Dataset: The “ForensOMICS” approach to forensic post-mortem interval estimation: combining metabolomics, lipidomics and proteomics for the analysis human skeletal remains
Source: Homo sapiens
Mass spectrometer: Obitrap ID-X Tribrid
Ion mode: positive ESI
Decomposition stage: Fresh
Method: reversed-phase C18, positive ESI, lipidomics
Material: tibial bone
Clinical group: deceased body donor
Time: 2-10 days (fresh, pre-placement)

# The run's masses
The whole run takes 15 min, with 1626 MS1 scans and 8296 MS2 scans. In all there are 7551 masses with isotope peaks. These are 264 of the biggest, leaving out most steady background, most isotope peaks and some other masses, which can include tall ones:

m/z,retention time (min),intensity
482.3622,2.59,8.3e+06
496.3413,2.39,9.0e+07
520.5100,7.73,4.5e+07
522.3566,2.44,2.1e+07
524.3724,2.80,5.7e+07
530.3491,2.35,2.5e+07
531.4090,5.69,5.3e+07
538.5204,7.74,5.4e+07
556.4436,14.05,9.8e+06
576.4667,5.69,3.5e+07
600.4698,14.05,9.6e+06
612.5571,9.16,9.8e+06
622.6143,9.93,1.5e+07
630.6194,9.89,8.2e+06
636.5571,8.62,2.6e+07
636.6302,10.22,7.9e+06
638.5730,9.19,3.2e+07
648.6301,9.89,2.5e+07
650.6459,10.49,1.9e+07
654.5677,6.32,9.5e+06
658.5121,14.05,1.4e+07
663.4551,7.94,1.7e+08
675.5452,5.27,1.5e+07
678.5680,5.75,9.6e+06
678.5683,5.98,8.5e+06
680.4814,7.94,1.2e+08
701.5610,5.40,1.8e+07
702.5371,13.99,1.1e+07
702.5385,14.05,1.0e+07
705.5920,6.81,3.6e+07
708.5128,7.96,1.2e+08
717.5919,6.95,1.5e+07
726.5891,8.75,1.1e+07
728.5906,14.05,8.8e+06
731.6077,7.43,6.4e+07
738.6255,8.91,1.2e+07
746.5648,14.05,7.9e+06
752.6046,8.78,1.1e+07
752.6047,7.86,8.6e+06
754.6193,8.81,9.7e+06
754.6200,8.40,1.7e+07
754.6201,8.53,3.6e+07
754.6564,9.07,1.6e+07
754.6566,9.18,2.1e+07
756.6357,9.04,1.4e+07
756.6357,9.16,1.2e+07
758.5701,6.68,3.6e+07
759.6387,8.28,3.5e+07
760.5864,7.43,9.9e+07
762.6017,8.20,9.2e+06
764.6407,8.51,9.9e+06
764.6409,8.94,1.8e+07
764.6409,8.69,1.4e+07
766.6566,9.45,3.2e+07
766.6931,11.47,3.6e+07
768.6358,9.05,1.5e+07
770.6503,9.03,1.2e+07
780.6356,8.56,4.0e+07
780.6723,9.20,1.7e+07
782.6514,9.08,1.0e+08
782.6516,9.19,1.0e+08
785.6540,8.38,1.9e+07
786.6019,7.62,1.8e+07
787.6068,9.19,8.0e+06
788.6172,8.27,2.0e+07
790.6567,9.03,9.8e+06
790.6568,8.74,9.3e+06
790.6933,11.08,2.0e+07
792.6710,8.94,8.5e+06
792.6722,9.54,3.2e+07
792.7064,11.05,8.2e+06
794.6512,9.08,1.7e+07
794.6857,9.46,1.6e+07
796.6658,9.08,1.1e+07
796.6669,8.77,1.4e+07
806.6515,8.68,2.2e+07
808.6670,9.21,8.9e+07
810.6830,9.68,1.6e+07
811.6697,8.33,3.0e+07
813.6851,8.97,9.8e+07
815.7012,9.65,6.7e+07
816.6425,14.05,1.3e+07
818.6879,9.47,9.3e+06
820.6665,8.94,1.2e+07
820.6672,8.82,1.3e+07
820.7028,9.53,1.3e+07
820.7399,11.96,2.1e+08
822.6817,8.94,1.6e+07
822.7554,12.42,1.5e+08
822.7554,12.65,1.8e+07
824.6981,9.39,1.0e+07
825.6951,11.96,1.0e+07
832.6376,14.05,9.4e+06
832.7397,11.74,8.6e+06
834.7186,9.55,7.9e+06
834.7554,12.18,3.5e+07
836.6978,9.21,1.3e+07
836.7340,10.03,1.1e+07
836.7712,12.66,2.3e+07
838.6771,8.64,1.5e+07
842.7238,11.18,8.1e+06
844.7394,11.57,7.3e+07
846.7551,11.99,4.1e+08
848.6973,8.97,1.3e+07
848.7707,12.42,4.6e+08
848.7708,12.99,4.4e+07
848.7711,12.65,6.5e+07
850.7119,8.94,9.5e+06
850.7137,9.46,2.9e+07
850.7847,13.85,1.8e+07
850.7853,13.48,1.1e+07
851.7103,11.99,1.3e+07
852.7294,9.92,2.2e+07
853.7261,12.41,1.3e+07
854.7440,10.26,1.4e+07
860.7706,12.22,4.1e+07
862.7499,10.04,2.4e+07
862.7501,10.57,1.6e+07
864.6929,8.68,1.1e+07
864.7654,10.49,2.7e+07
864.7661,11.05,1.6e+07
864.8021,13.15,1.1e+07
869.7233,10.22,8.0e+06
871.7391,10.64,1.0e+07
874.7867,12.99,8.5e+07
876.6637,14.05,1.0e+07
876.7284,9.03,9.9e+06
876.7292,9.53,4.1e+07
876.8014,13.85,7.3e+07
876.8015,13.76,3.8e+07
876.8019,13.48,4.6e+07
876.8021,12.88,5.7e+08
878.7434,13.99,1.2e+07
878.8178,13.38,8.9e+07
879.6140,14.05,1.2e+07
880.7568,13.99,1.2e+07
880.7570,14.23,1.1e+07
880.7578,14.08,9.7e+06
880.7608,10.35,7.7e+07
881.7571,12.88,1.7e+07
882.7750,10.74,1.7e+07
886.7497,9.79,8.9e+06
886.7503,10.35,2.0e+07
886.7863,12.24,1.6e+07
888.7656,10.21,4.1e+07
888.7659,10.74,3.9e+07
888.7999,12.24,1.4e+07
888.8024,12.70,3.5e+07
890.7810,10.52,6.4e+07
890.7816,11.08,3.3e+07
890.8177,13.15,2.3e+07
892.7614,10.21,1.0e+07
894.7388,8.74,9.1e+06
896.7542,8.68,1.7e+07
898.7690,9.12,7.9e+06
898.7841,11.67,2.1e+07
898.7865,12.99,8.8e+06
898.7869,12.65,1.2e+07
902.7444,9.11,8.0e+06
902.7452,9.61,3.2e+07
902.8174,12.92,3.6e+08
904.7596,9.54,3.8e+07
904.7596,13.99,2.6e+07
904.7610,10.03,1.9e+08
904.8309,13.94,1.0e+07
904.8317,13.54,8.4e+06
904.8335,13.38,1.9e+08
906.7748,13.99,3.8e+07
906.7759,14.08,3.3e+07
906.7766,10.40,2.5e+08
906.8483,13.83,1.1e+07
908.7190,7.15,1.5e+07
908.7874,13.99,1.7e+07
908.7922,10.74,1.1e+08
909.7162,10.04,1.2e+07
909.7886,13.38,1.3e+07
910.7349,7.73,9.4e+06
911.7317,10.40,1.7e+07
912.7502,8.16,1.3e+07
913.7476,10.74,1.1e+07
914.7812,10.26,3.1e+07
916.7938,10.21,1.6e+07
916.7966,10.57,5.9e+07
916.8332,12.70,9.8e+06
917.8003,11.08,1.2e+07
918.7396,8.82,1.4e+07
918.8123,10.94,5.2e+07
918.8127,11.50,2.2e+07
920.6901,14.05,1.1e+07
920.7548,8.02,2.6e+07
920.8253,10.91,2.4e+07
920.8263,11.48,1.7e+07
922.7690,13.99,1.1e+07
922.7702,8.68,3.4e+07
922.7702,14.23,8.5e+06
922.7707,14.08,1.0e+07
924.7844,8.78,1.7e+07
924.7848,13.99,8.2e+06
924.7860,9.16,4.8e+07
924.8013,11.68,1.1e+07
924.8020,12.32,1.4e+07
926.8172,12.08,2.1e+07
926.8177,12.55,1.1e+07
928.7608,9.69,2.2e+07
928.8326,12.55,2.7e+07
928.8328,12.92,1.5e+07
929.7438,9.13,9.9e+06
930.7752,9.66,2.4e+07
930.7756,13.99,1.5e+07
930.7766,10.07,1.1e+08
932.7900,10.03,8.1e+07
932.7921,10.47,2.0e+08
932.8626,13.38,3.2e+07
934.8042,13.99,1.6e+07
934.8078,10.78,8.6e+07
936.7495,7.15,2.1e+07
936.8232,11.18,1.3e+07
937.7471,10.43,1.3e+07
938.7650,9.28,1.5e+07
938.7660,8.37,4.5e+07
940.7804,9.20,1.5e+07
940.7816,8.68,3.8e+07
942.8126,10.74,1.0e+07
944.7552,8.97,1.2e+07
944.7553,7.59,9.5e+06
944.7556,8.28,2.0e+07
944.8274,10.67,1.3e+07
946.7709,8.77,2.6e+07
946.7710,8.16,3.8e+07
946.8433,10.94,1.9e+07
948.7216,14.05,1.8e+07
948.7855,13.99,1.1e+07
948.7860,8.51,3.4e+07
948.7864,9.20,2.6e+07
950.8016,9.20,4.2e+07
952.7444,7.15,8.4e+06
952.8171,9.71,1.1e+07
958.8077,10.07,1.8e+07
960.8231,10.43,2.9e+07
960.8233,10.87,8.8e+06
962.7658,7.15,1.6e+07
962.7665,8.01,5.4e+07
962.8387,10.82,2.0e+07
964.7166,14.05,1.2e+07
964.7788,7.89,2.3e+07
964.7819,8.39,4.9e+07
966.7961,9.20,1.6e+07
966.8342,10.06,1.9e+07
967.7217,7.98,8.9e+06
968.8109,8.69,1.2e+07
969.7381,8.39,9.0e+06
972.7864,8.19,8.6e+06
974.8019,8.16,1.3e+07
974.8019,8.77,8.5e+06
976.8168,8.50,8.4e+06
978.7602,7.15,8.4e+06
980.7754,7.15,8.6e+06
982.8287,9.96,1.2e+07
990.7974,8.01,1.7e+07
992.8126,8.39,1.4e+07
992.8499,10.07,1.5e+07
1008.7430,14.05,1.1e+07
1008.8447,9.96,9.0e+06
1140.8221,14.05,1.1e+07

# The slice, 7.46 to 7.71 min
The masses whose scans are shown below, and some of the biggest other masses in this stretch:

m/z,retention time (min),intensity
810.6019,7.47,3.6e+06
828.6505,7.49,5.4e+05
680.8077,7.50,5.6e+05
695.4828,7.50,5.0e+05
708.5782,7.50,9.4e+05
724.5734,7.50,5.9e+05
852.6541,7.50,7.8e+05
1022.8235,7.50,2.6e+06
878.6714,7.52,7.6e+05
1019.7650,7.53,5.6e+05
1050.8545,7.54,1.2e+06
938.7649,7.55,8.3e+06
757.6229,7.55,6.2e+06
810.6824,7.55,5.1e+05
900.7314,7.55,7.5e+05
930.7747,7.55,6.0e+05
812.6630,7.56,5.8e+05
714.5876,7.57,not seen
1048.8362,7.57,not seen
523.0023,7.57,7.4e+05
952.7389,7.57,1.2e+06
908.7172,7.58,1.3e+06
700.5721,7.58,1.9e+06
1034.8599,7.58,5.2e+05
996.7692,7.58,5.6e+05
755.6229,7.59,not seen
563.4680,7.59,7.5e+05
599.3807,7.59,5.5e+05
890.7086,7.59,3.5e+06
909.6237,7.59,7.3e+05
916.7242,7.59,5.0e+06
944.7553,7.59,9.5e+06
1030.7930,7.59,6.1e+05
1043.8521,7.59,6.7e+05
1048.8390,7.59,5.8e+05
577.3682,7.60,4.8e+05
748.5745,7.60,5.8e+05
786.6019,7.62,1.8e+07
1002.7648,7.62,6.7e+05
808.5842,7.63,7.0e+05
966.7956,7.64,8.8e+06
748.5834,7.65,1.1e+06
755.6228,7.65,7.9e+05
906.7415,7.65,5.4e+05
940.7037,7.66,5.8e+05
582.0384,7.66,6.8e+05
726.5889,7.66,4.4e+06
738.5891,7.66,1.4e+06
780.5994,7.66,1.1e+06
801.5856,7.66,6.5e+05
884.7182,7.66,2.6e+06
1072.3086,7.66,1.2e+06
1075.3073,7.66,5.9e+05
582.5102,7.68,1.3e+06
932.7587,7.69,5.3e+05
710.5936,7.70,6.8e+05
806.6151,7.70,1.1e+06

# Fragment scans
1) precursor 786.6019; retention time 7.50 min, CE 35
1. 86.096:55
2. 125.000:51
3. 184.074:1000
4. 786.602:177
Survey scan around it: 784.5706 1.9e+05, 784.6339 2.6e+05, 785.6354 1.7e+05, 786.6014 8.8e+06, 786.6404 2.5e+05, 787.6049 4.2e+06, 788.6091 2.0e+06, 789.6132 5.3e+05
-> Ion formula C44H85NO8P+; adduct and structure open. Class: Glycerophospholipids.
Peaks: 86.096 = C5H12N+; 125.000 = C2H6O4P+; 184.074 = C5H15NO4P+; 786.602 = precursor

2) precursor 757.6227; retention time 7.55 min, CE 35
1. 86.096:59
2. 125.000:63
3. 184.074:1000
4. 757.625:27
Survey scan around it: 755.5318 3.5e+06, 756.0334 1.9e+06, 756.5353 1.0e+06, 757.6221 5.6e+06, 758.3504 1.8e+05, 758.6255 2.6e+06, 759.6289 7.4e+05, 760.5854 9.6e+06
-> Lipid SM 38:2;O2 (C43H85N2O6P, [M+H]+); chains and positions are not fixed.
Peaks: 86.096 = C5H12N+; 125.000 = C2H6O4P+; 184.074 = C5H15NO4P+; 757.625 = precursor

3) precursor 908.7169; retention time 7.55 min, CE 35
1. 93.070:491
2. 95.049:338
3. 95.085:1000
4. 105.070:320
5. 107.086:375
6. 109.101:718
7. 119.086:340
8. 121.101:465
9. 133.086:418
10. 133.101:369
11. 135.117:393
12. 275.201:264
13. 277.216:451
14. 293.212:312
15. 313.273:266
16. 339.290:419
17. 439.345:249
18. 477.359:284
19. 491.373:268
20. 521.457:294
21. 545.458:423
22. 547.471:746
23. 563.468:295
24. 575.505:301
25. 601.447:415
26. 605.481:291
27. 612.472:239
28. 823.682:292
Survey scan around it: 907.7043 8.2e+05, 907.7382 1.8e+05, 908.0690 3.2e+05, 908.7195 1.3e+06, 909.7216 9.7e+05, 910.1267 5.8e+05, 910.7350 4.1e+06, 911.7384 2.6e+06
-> Fragments with one fitting formula: 119.086 C9H11+, 109.101 C8H13+, 107.086 C8H11+, 105.070 C8H9+, 95.085 C7H11+, 95.049 C6H7O+, 93.070 C7H9+.

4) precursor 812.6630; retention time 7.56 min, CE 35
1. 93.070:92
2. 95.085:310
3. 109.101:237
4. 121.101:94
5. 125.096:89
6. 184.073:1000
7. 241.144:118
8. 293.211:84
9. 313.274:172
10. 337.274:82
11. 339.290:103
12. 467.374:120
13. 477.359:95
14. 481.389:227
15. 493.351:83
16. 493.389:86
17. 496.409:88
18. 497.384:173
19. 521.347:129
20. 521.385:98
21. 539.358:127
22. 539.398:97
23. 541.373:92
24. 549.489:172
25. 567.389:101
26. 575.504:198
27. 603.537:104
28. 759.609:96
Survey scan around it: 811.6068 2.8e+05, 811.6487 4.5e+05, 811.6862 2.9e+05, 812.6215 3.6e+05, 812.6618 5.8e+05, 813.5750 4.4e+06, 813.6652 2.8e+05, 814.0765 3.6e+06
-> Fragments with one fitting formula: 125.096 C8H13O+, 109.101 C8H13+, 95.085 C7H11+, 93.070 C7H9+.

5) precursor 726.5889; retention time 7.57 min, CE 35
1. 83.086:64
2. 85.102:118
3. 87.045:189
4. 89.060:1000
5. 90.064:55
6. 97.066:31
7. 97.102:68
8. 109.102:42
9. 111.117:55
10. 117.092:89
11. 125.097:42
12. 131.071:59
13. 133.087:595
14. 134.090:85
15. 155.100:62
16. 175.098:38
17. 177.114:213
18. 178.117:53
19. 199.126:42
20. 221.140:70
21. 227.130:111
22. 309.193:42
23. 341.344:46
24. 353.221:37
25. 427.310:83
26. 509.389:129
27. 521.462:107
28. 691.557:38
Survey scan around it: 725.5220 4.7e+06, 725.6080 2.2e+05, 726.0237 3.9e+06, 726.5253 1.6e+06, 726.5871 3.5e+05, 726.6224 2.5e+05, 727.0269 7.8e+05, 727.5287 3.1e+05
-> Fragments with one fitting formula: 111.117 C8H15+, 97.102 C7H13+, 89.060 C4H9O2+, 87.045 C4H7O2+, 85.102 C6H13+, 83.086 C6H11+. Often a marker: 89.060 (polyethylene glycol unit); isomers are possible. The spectrum may be mixed.

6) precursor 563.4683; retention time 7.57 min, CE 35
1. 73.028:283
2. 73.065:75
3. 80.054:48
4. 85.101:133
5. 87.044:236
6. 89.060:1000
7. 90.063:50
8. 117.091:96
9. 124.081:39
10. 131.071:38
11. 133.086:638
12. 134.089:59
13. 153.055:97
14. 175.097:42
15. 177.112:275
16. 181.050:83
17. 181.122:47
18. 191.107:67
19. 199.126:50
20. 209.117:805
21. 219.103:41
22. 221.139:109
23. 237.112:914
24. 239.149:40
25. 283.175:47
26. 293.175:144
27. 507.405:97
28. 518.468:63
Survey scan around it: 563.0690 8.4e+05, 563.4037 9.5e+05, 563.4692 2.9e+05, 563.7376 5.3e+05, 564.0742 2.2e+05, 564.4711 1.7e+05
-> Ion C35H63O5+, likely [M+H]+ of C35H62O5; structure open. This scan alone may not settle the call. The spectrum may be mixed.
Peaks: 73.028 = C3H5O2+; 73.065 = C4H9O+; 85.101 = C6H13+; 87.044 = C4H7O2+; 117.091 = C6H13O2+; 153.055 = C8H9O3+; 175.097 = C8H15O4+; 181.050 = C9H9O4+; 181.122 = C11H17O2+; 191.107 = C12H15O2+; 209.117 = C12H17O3+; 219.103 = C13H15O3+; 237.112 = C13H17O4+; 293.175 = C17H25O4+; 507.405 = C31H55O5+ loss of C4H8

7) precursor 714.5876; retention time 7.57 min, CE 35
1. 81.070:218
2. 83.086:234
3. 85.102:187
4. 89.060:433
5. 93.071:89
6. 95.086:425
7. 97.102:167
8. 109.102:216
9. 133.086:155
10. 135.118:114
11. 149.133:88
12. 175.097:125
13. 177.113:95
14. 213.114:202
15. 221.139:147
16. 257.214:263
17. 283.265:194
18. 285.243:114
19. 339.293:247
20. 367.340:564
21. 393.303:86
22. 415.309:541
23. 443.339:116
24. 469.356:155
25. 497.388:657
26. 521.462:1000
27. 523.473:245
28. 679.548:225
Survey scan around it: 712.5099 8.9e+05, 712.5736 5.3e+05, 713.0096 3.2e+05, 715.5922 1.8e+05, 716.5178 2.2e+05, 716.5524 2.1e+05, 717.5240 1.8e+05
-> Tentative composition C41H80NO8+.
Peaks: 81.070 = C6H9+; 83.086 = C6H11+; 85.102 = C6H13+; 93.071 = C7H9+; 95.086 = C7H11+; 97.102 = C7H13+; 109.102 = C8H13+; 149.133 = C11H17+; 175.097 = C8H15O4+; 257.214 = C18H27N+•; 285.243 = C17H33O3+; 339.293 = C24H37N+•; 443.339 = C25H47O6+; 523.473 = C33H63O4+ loss of C8H17NO4; 679.548 = C41H75O7+ loss of H2O + NH3

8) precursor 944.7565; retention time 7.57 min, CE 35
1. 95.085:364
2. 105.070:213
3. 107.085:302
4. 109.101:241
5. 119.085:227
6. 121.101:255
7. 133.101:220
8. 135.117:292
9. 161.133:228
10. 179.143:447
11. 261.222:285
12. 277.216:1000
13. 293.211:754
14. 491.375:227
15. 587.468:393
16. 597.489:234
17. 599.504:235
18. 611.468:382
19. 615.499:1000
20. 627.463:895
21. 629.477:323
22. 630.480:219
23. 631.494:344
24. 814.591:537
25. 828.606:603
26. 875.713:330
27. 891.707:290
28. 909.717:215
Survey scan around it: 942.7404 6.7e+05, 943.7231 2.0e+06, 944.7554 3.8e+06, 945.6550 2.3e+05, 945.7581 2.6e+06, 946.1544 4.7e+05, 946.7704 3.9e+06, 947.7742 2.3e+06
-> Ion C57H102NO9+, likely [M+NH4]+ of C57H98O9; structure open.
Peaks: 95.085 = C7H11+; 105.070 = C8H9+; 107.085 = C8H11+; 109.101 = C8H13+; 119.085 = C9H11+; 161.133 = C12H17+; 179.143 = C12H19O+; 261.222 = C18H29O+; 277.216 = C18H29O2+; 293.211 = C18H29O3+; 491.375 = C30H51O5+; 587.468 = C37H63O5+; 597.489 = C39H65O4+; 599.504 = C39H67O4+; 611.468 = C39H63O5+; 615.499 = C39H67O5+; 627.463 = C39H63O6+; 629.477 = C39H65O6+; 631.494 = C39H67O6+; 891.707 = C57H95O7+ loss of 2 H2O + NH3; 909.717 = C57H97O8+ loss of H2O + NH3

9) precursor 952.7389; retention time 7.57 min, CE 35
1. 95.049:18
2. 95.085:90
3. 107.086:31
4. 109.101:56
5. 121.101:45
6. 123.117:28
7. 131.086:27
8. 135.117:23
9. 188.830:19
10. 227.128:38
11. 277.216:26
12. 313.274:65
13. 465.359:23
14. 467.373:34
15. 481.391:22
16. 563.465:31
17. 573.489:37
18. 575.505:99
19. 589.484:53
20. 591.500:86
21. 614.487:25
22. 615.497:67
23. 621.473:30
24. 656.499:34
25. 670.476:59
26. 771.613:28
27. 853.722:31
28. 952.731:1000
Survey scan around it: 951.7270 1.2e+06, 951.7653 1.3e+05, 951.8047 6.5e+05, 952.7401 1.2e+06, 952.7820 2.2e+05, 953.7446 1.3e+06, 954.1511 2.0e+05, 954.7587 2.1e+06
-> Fragments with one fitting formula: 131.086 C10H11+, 123.117 C9H15+, 109.101 C8H13+, 107.086 C8H11+, 95.085 C7H11+, 95.049 C6H7O+.

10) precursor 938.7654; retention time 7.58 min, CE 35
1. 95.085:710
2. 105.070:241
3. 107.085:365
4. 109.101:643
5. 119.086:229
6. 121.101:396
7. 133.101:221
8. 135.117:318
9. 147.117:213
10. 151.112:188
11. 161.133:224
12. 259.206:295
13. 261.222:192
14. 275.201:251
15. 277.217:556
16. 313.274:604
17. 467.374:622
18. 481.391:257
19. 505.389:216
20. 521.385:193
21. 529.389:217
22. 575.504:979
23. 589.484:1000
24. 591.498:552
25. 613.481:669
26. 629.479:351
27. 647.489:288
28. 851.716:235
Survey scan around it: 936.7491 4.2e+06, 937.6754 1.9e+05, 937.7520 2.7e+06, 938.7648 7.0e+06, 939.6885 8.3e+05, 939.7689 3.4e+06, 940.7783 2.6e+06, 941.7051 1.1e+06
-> Fragments with one fitting formula: 161.133 C12H17+, 151.112 C10H15O+, 147.117 C11H15+, 119.086 C9H11+, 109.101 C8H13+, 107.085 C8H11+, 105.070 C8H9+, 95.085 C7H11+.

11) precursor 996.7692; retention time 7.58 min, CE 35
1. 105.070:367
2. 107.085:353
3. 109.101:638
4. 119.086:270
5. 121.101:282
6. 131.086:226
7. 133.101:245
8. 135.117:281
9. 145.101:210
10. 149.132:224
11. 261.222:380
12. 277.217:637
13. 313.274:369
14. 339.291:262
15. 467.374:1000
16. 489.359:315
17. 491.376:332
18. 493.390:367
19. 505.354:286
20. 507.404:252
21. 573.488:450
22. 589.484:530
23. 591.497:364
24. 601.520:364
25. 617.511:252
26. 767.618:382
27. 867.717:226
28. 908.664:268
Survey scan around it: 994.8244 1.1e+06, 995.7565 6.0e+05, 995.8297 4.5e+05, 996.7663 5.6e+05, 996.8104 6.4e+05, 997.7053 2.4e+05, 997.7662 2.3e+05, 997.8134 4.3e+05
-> Fragments with one fitting formula: 149.132 C11H17+, 145.101 C11H13+, 131.086 C10H11+, 119.086 C9H11+, 109.101 C8H13+, 107.085 C8H11+, 105.070 C8H9+. The spectrum may be mixed.

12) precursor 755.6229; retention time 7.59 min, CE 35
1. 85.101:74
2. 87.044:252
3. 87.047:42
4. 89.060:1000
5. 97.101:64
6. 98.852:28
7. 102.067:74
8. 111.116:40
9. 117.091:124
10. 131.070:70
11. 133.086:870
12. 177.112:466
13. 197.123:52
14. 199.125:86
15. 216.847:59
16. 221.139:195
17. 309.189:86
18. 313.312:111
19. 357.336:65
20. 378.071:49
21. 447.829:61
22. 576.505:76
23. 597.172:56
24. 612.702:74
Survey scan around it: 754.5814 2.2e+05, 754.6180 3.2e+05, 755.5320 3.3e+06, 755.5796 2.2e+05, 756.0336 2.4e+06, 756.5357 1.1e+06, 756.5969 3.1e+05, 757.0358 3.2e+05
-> Tentative composition C44H84NO8+. What was isolated is the M+1 isotope of that ion.

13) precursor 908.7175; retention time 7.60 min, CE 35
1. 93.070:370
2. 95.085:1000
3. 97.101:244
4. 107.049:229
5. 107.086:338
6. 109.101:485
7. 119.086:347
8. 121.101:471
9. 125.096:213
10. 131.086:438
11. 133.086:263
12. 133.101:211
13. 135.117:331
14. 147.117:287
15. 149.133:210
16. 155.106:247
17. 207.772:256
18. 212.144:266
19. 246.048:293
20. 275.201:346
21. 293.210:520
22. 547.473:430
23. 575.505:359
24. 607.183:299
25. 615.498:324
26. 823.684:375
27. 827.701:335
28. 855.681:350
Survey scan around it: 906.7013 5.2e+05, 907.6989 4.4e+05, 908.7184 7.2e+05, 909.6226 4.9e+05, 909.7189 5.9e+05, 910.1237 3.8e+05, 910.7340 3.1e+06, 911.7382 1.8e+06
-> Fragments with one fitting formula: 155.106 C9H15O2+, 149.133 C11H17+, 147.117 C11H15+, 131.086 C10H11+, 125.096 C8H13O+, 119.086 C9H11+, 109.101 C8H13+, 107.086 C8H11+, 107.049 C7H7O+, 97.101 C7H13+, 95.085 C7H11+, 93.070 C7H9+.

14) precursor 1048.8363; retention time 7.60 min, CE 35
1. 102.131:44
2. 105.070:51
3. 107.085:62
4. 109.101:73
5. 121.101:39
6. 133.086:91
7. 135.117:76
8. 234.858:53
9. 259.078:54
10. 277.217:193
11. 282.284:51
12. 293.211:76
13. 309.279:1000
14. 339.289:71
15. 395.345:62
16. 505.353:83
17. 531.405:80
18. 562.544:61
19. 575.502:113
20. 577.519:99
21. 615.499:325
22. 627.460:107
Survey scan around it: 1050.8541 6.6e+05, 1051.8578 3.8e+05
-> Fragments with one fitting formula: 109.101 C8H13+, 107.085 C8H11+, 105.070 C8H9+.

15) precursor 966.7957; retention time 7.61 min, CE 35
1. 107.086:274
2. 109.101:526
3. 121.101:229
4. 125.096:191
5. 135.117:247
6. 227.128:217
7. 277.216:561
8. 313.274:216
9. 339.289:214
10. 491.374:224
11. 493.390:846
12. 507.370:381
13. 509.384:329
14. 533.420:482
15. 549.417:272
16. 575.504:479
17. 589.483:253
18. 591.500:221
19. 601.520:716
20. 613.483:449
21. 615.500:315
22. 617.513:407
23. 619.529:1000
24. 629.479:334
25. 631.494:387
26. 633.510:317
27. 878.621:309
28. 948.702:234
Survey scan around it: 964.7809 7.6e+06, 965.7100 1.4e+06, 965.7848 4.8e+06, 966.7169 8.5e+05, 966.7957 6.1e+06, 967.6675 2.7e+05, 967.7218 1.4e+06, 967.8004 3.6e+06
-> Fragments with one fitting formula: 125.096 C8H13O+, 109.101 C8H13+, 107.086 C8H11+.

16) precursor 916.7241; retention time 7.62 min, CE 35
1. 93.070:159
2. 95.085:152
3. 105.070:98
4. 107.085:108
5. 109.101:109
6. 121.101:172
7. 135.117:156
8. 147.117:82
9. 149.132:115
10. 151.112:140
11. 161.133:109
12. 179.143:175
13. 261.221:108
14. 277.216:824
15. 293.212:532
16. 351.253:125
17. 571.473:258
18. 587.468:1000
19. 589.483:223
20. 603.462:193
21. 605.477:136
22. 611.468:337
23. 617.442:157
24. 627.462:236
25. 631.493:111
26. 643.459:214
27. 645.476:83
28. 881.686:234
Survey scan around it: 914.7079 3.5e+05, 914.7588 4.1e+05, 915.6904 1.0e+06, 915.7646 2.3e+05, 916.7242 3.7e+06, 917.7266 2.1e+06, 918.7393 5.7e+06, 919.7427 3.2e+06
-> Tentative composition C55H98NO9+.
Peaks: 93.070 = C7H9+; 95.085 = C7H11+; 105.070 = C8H9+; 107.085 = C8H11+; 109.101 = C8H13+; 147.117 = C11H15+; 149.132 = C11H17+; 151.112 = C10H15O+; 161.133 = C12H17+; 179.143 = C12H19O+; 261.221 = C18H29O+; 277.216 = C18H29O2+; 293.212 = C18H29O3+; 351.253 = C21H35O4+; 571.473 = C37H63O4+; 587.468 = C37H63O5+; 589.483 = C37H65O5+; 603.462 = C37H63O6+; 605.477 = C37H65O6+; 611.468 = C39H63O5+; 617.442 = C37H61O7+; 627.462 = C39H63O6+; 631.493 = C39H67O6+; 643.459 = C39H63O7+; 881.686 = C55H93O8+ loss of H2O + NH3

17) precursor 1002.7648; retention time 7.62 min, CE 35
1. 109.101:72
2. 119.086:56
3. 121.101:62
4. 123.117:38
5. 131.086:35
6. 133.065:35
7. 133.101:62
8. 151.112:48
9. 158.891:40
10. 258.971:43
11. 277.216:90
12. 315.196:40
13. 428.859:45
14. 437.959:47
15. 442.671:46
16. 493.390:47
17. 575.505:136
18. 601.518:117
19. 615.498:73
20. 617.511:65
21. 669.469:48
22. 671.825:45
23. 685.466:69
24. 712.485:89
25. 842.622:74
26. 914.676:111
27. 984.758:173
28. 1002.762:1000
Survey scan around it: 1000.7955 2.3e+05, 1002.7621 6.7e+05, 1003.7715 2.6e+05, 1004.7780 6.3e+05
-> Fragments with one fitting formula: 151.112 C10H15O+, 131.086 C10H11+, 123.117 C9H15+, 119.086 C9H11+, 109.101 C8H13+.

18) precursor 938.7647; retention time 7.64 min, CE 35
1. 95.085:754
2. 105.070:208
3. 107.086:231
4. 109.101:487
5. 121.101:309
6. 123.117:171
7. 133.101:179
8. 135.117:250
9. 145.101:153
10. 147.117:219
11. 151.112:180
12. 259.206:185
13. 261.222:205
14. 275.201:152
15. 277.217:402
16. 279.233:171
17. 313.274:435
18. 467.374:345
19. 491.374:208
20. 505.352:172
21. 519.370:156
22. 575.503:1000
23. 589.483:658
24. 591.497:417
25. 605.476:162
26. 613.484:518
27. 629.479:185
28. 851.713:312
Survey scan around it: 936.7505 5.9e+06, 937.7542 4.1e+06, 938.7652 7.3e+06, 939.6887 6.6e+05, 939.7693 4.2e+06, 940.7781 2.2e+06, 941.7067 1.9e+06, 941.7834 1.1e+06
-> Tentative composition C55H104NO10+. Another ion of the same compound would help confirm this.
Peaks: 95.085 = C7H11+; 105.070 = C8H9+; 107.086 = C8H11+; 109.101 = C8H13+; 123.117 = C9H15+; 145.101 = C11H13+; 147.117 = C11H15+; 151.112 = C10H15O+; 259.206 = C18H27O+; 261.222 = C18H29O+; 275.201 = C18H27O2+; 277.217 = C18H29O2+; 279.233 = C18H31O2+; 313.274 = C19H37O3+; 467.374 = C28H51O5+; 491.374 = C30H51O5+; 505.352 = C30H49O6+; 575.503 = C37H67O4+; 589.483 = C37H65O5+; 591.497 = C37H67O5+; 605.476 = C37H65O6+

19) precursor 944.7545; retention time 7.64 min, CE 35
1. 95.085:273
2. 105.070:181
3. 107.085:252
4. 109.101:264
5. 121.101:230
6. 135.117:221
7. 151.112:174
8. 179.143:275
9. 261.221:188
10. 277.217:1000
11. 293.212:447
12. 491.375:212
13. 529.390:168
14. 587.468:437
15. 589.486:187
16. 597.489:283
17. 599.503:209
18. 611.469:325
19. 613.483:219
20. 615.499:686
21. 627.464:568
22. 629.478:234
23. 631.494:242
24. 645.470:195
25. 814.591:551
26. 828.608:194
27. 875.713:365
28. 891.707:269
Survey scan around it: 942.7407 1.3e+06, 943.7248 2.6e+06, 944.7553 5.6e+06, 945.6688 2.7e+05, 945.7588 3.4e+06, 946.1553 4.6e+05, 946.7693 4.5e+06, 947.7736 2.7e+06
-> Ion C57H102NO9+, likely [M+NH4]+ of C57H98O9; structure open.
Peaks: 95.085 = C7H11+; 105.070 = C8H9+; 107.085 = C8H11+; 109.101 = C8H13+; 151.112 = C10H15O+; 179.143 = C12H19O+; 261.221 = C18H29O+; 277.217 = C18H29O2+; 293.212 = C18H29O3+; 491.375 = C30H51O5+; 529.390 = C33H53O5+; 587.468 = C37H63O5+; 597.489 = C39H65O4+; 599.503 = C39H67O4+; 611.469 = C39H63O5+; 613.483 = C39H65O5+; 615.499 = C39H67O5+; 627.464 = C39H63O6+; 629.478 = C39H65O6+; 631.494 = C39H67O6+; 645.470 = C39H65O7+; 828.608 = C50H84O9+•; 891.707 = C57H95O7+ loss of 2 H2O + NH3

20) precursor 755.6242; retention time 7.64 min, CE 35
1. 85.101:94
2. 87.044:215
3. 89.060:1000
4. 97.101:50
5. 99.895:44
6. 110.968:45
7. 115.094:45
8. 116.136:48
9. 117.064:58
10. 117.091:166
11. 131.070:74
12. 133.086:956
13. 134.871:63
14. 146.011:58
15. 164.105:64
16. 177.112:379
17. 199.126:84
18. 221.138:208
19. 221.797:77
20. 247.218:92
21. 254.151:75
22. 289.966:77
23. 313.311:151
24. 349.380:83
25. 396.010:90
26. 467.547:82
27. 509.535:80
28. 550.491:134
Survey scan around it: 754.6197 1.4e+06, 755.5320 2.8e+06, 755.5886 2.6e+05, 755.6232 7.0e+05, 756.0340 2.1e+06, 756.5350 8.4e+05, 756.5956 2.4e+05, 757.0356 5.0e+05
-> Tentative composition C44H84NO8+. What was isolated is the M+1 isotope of that ion. The spectrum may be mixed.

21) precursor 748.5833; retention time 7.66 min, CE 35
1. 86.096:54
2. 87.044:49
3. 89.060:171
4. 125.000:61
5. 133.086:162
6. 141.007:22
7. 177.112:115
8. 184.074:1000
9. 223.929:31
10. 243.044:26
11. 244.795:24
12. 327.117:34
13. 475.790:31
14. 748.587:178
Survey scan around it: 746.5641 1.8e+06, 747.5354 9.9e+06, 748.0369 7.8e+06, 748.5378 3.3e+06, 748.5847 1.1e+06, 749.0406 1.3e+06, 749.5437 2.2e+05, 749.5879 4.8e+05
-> Likely the lipid PC 33:0 (C41H82NO8P, [M+H]+). This scan alone may not settle the call. The spectrum may be mixed.
Peaks: 86.096 = C5H12N+; 87.044 = C4H7O2+; 125.000 = C2H6O4P+; 184.074 = C5H15NO4P+; 748.587 = precursor

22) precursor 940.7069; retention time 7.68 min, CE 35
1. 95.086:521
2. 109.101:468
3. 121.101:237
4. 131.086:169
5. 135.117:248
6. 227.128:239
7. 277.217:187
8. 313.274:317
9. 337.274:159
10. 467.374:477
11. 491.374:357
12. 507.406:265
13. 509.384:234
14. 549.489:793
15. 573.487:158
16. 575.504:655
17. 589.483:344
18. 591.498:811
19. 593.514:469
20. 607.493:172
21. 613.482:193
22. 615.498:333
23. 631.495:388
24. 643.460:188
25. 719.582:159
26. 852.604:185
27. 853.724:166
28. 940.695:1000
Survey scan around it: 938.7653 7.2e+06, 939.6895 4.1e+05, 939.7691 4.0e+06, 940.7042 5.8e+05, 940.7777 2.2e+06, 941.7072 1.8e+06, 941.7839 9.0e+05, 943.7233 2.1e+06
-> Fragments with one fitting formula: 131.086 C10H11+, 109.101 C8H13+, 95.086 C7H11+. The spectrum may be mixed.

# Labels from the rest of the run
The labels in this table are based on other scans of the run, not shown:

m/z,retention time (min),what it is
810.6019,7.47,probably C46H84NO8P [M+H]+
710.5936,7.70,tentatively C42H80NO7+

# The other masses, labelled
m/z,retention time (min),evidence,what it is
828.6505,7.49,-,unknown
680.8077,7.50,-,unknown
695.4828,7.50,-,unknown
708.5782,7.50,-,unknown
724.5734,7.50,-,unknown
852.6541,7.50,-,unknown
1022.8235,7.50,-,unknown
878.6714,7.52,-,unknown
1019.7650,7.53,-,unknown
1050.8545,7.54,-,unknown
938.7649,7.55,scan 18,tentatively C55H104NO10+
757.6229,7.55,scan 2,"SM 38:2;O2, C43H85N2O6P [M+H]+"
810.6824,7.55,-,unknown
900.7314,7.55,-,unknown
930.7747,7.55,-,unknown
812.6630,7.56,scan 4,unknown
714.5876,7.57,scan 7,"tentatively C41H80NO8+ (not in the survey scan, so doubtful)"
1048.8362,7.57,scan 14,unknown
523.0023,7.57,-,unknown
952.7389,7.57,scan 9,unknown
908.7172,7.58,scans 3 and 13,unknown
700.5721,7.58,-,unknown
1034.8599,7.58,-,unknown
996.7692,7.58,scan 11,unknown
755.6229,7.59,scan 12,"perhaps an isotope peak of C44H84NO8+ (not in the survey scan, so doubtful)"
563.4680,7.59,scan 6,probably C35H62O5 [M+H]+ (the spectrum may be mixed)
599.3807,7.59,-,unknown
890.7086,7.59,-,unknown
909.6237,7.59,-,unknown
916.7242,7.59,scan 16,tentatively C55H98NO9+
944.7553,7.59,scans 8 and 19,probably C57H98O9 [M+NH4]+
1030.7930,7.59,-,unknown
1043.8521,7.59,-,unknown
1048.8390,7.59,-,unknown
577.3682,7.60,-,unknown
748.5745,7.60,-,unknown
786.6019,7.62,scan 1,C44H85NO8P+
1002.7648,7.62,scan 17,unknown
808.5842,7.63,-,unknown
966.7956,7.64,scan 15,unknown
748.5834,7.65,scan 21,"likely PC 33:0, C41H82NO8P [M+H]+ (the spectrum may be mixed)"
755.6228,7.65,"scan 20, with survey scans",probably an isotope peak of 754.6199
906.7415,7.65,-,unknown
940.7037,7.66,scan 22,unknown
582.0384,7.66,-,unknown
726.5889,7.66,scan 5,unknown
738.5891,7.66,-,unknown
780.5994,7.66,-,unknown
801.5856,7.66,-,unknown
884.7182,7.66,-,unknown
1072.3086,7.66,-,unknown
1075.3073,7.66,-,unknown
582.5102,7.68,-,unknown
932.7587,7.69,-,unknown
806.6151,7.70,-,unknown